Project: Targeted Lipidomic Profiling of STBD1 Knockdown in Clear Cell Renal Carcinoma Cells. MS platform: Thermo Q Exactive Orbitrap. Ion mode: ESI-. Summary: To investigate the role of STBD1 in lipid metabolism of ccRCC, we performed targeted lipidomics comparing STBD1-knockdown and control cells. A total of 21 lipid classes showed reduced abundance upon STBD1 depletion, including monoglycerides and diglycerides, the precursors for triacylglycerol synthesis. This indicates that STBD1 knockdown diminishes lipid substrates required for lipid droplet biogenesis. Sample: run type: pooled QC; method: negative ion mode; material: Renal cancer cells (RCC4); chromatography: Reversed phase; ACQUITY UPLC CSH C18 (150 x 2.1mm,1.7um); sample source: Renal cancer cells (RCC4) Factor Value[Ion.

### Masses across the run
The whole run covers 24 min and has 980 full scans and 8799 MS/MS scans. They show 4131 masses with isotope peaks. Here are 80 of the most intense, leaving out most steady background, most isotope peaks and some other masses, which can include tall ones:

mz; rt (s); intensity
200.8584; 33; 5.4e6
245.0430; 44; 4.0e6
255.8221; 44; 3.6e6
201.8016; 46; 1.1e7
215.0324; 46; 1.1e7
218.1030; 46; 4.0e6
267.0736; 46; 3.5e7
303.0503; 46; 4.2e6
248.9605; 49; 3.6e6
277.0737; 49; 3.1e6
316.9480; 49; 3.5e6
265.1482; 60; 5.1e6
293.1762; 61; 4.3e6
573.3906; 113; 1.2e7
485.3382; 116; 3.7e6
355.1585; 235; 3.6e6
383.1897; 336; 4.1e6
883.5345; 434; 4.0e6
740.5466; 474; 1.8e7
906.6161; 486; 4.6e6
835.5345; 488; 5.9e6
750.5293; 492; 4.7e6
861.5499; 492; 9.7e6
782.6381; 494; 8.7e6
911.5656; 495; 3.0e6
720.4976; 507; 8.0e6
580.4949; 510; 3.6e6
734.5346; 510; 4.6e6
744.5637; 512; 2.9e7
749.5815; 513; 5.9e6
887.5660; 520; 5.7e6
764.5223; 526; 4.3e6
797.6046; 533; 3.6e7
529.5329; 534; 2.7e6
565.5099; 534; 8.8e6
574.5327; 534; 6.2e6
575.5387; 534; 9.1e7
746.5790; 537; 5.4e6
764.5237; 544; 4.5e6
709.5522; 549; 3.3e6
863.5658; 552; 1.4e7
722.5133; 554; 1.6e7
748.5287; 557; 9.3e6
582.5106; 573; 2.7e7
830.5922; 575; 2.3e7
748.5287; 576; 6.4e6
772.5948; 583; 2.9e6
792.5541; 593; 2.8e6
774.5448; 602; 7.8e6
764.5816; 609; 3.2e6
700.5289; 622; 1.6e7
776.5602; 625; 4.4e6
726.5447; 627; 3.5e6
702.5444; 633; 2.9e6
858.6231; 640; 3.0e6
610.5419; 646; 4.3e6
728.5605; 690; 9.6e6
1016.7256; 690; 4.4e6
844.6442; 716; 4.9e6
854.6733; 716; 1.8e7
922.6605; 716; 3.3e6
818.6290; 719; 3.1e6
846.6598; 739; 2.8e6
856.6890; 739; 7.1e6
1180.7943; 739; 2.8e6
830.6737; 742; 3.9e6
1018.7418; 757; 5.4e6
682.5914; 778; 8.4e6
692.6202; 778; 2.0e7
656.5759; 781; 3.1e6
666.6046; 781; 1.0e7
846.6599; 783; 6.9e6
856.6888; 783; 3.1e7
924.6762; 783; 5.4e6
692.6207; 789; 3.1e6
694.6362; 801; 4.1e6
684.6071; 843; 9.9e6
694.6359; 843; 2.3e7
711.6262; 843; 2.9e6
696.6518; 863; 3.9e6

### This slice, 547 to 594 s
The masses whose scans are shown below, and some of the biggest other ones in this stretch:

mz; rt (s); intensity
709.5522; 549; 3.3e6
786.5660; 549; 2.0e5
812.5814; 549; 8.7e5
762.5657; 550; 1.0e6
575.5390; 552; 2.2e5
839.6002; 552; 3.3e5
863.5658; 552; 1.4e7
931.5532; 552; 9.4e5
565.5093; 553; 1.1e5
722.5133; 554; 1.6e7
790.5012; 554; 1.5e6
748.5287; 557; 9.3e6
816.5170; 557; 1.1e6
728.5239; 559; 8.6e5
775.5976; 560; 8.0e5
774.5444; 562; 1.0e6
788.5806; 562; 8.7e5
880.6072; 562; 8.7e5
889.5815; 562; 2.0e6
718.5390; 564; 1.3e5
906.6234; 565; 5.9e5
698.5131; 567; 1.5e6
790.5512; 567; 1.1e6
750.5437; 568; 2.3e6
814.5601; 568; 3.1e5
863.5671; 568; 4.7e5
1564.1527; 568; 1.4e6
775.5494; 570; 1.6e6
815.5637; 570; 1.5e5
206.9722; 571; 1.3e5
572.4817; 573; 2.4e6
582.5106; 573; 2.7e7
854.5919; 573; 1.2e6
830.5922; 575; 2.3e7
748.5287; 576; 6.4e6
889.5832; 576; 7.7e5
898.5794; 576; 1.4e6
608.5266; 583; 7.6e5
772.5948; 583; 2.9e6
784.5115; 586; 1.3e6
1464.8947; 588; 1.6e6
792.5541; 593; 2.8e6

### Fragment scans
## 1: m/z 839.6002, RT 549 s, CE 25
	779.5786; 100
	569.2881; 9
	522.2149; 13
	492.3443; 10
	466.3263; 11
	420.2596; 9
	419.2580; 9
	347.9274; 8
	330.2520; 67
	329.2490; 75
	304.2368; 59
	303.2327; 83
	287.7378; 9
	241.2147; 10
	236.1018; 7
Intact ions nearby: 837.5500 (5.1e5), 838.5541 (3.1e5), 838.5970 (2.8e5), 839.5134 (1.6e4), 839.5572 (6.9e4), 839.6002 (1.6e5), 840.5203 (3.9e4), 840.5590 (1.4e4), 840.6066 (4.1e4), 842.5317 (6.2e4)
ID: The ion is C47H85NO9P-. The selected precursor is its M+1 isotope peak.

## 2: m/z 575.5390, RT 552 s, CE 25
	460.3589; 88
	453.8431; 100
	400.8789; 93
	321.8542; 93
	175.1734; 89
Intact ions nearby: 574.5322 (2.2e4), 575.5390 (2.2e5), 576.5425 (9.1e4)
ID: Likely inorganic or metal-containing ion.

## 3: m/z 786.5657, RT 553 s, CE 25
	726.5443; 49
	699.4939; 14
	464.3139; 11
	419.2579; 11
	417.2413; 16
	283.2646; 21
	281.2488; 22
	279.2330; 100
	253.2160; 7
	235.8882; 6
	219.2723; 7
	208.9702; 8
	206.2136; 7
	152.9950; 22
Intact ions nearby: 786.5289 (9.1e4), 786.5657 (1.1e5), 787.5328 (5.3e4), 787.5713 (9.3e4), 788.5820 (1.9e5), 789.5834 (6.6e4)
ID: Ion formula probably C43H81NO9P-.
Peak assignments: 726.5443 = C41H77NO7P- loss of C2H4O2; 464.3139 = C23H47NO6P-; 419.2579 = C28H35O3-; 417.2413 = C21H38O6P-; 283.2646 = C18H35O2-; 281.2488 = C18H33O2-; 279.2330 = C18H31O2-; 152.9950 = C3H6O5P-

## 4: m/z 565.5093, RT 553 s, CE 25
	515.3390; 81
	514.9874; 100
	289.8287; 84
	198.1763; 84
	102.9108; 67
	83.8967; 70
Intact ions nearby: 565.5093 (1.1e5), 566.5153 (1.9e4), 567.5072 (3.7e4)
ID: Likely inorganic or metal-containing ion.

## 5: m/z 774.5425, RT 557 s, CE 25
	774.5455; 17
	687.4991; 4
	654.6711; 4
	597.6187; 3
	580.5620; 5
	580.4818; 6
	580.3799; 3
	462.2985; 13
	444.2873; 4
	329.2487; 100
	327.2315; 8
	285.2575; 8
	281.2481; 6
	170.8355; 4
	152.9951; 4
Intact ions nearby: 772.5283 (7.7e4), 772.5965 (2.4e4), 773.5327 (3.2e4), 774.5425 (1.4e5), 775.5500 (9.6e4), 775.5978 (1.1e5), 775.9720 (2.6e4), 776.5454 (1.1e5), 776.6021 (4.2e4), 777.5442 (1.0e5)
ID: Tentatively the lipid PE O-40:7 (C45H78NO7P, [M-H]-).
Peak assignments: 774.5455 = C45H77NO7P- precursor; 462.2985 = C23H45NO6P-; 444.2873 = C23H43NO5P-; 329.2487 = C22H33O2-; 281.2481 = C18H33O2-; 152.9951 = C3H6O5P-

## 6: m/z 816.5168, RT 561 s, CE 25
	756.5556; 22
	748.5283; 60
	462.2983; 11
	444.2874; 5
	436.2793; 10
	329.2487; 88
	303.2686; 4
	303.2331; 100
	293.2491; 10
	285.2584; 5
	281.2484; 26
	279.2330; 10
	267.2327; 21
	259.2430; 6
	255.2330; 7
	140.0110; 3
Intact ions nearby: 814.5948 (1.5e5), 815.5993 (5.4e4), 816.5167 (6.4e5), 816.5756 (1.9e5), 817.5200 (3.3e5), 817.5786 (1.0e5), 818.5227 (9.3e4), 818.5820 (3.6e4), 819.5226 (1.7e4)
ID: Likely the lipid PE O-38:6 (C43H76NO7P, [M-H+HCOONa]-). Another ion of the same compound would help confirm this.
Peak assignments: 748.5283 = C43H75NO7P- loss of CHNaO2; 329.2487 = C22H33O2-; 303.2686 = C21H35O-; 303.2331 = C20H31O2-; 293.2491 = C19H33O2-; 285.2584 = C21H33-; 281.2484 = C18H33O2-; 279.2330 = C18H31O2-; 267.2327 = C17H31O2-; 259.2430 = C19H31-; 255.2330 = C16H31O2-

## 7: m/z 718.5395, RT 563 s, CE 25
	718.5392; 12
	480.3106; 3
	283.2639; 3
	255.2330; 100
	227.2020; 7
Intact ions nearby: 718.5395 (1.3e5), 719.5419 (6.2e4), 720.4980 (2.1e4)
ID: Likely the lipid PE 34:0 (C39H78NO8P, [M-H]-).
Peak assignments: 718.5392 = C39H77NO8P- precursor; 255.2330 = C16H31O2-; 227.2020 = C14H27O2-

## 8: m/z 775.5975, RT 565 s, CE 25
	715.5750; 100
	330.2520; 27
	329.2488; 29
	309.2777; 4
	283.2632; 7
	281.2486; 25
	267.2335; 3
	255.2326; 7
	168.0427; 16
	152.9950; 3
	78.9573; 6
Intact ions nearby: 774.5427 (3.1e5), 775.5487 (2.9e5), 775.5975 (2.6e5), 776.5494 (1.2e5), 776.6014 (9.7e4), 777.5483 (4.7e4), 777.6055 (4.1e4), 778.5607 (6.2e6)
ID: Likely the lipid SM 36:1;O2 (C41H83N2O6P, [M+HCOO]-). The spectrum may be mixed.
Peak assignments: 715.5750 = C40H80N2O6P- loss of C2H4O2; 329.2488 = C22H33O2-; 283.2632 = C18H35O2-; 281.2486 = C18H33O2-; 255.2326 = C16H31O2-; 168.0427 = C4H11NO4P-

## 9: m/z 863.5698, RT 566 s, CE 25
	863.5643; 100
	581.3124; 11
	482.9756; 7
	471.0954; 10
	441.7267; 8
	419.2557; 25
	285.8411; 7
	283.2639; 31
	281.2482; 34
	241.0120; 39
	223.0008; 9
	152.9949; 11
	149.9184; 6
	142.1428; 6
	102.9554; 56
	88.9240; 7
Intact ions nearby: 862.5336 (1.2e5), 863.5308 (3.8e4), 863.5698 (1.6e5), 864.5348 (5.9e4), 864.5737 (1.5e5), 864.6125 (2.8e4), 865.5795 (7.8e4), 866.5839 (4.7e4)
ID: Ion formula probably C45H84O13P-. Class: Glycerophospholipids.
Peak assignments: 863.5643 = C45H84O13P- precursor; 419.2557 = C21H40O6P-; 283.2639 = C18H35O2-; 281.2482 = C18H33O2-; 241.0120 = C6H10O8P-; 223.0008 = C6H8O7P-; 152.9949 = C3H6O5P-

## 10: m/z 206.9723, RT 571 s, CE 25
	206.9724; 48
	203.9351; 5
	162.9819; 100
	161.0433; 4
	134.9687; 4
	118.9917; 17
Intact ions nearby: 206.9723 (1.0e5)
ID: Likely inorganic or metal-containing ion. A better scan would help confirm this.

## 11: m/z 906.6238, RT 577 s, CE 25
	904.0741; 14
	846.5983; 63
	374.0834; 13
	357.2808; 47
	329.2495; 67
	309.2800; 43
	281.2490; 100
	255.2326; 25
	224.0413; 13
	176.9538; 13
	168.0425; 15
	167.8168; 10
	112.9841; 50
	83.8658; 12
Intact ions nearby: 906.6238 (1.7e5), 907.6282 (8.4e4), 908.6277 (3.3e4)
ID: Lipid: PC 42:6 (C50H88NO8P, [M+HCOO]-).
Peak assignments: 357.2808 = C24H37O2-; 309.2800 = C20H37O2-; 281.2490 = C18H33O2-; 255.2326 = C16H31O2-; 168.0425 = C4H11NO4P-

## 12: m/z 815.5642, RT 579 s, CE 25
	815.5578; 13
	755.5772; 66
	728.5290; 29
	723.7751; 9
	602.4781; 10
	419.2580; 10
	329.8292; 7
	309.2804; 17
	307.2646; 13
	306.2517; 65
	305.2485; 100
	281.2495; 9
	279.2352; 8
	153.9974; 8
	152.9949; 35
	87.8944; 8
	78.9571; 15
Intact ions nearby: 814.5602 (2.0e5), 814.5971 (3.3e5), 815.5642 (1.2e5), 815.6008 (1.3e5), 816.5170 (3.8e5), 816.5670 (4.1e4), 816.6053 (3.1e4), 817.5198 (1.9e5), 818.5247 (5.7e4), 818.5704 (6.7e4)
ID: Likely the lipid PS 38:2 (C44H82NO10P, [M-H]-). The selected precursor is its M+1 isotope peak. The spectrum may be mixed.

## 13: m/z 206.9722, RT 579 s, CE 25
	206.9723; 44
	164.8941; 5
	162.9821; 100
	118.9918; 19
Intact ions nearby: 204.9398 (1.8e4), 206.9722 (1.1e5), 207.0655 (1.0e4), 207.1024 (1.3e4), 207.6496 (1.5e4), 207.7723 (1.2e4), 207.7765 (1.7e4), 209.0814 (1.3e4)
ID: Likely inorganic or metal-containing ion.

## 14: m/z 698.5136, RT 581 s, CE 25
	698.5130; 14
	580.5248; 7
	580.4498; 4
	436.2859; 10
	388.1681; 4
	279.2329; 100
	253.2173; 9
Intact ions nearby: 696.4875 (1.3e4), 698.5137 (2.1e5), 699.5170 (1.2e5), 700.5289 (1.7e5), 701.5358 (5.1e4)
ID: C39H73NO7P-; most likely C39H74NO7P as [M-H]-. No structure assigned.
Peak assignments: 698.5130 = C39H73NO7P- precursor; 580.4498 = C34H63NO4P-; 279.2329 = C18H31O2-; 253.2173 = C16H29O2-

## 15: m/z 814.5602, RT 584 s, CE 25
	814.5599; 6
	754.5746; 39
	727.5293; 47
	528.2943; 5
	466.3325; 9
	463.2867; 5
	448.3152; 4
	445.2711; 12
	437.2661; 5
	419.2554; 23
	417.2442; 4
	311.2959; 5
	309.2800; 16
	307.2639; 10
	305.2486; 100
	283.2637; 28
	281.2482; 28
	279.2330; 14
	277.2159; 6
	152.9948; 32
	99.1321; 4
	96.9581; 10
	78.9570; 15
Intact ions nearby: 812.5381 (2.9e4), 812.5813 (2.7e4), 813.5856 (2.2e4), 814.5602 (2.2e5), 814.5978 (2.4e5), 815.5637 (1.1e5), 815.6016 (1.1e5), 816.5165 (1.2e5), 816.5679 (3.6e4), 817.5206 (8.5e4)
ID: Lipid PS 38:2 (C44H82NO10P, [M-H]-); chains and positions are not fixed.
Peak assignments: 814.5599 = C44H81NO10P- precursor; 727.5293 = C41H76O8P- loss of C3H5NO2; 528.2943 = C23H47NO10P-; 445.2711 = C23H42O6P-; 437.2661 = C21H42O7P-; 419.2554 = C21H40O6P-; 417.2442 = C28H33O3-; 311.2959 = C20H39O2-; 309.2800 = C20H37O2-; 307.2639 = C20H35O2-; 305.2486 = C20H33O2-; 283.2637 = C18H35O2-; 281.2482 = C18H33O2-; 279.2330 = C18H31O2-; 152.9948 = C3H6O5P-

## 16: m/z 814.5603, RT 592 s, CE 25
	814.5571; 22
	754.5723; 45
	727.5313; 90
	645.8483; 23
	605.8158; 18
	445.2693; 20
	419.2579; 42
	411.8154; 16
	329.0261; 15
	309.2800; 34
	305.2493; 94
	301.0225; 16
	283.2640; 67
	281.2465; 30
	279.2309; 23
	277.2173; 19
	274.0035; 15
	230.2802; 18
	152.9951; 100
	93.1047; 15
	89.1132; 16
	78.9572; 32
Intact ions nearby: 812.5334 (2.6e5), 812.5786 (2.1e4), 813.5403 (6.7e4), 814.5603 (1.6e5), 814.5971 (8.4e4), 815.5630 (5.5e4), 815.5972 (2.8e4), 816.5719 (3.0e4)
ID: Likely the lipid PS 38:2 (C44H82NO10P, [M-H]-).

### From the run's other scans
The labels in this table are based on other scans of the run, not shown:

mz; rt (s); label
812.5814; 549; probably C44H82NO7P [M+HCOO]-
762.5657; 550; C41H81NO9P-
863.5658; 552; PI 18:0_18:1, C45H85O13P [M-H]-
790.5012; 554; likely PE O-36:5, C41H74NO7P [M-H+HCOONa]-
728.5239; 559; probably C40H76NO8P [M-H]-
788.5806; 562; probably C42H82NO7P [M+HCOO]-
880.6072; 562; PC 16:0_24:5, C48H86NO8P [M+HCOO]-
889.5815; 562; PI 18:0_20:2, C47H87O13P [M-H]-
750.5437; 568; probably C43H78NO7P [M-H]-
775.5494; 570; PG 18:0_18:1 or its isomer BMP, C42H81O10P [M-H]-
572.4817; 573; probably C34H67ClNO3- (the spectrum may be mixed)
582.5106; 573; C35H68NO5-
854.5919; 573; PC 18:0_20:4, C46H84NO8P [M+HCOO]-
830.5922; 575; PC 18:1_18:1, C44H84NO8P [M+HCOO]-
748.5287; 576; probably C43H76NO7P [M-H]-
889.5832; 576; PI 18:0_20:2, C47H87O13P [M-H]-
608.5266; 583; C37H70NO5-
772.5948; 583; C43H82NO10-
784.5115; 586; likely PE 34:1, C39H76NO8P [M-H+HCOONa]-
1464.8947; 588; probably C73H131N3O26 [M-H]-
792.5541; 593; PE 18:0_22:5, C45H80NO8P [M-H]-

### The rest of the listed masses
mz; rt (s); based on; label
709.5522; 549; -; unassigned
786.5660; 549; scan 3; tentatively C43H81NO9P-
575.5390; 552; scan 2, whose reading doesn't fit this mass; unassigned
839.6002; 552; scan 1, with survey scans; probably an isotope peak of 838.5968
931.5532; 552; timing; probably [M-H+HCOONa]- of the molecule that gives 863.5658 (PI 18:0_18:1)
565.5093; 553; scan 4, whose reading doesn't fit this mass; unassigned
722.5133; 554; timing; probably [M-H]- of the molecule that gives 790.5012 (likely PE O-36:5)
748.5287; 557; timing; probably [M-H]- of the molecule that gives 816.5170 (likely PE O-38:6)
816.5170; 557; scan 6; likely PE O-38:6, C43H76NO7P [M-H+HCOONa]-
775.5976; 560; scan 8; likely SM 36:1;O2, C41H83N2O6P [M+HCOO]- (the spectrum may be mixed)
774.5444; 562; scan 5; tentatively PE O-40:7, C45H78NO7P [M-H]-
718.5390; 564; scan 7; likely PE 34:0, C39H78NO8P [M-H]-
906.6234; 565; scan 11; PC 42:6, C50H88NO8P [M+HCOO]-
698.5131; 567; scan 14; probably C39H74NO7P [M-H]-
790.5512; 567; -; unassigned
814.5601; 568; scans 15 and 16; PS 38:2, C44H82NO10P [M-H]-
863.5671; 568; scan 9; tentatively C45H84O13P-
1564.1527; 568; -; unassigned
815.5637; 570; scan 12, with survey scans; probably an isotope peak of 814.5601
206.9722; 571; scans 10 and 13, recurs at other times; probably an inorganic or metal-containing ion (perhaps background, or a peak's tail)
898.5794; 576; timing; probably [M+HCOO+HCOONa]- of the molecule that gives 830.5922 (PC 18:1_18:1)

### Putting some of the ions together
- At 552 s, 2 masses probably come from one molecule, PI 18:0_18:1 (C45H85O13P): 863.5658 [M-H]- and 931.5532 [M-H+HCOONa]-.
- At 554 s, 2 masses probably come from one molecule, likely PE O-36:5 (C41H74NO7P): 790.5012 [M-H+HCOONa]- and 722.5133 [M-H]-.
- At 557 s, 2 masses probably come from one molecule, likely PE O-38:6 (C43H76NO7P): 816.5170 [M-H+HCOONa]- and 748.5287 [M-H]-.
- At 575 s, 2 masses probably come from one molecule, PC 18:1_18:1 (C44H84NO8P): 830.5922 [M+HCOO]- and 898.5794 [M+HCOO+HCOONa]-.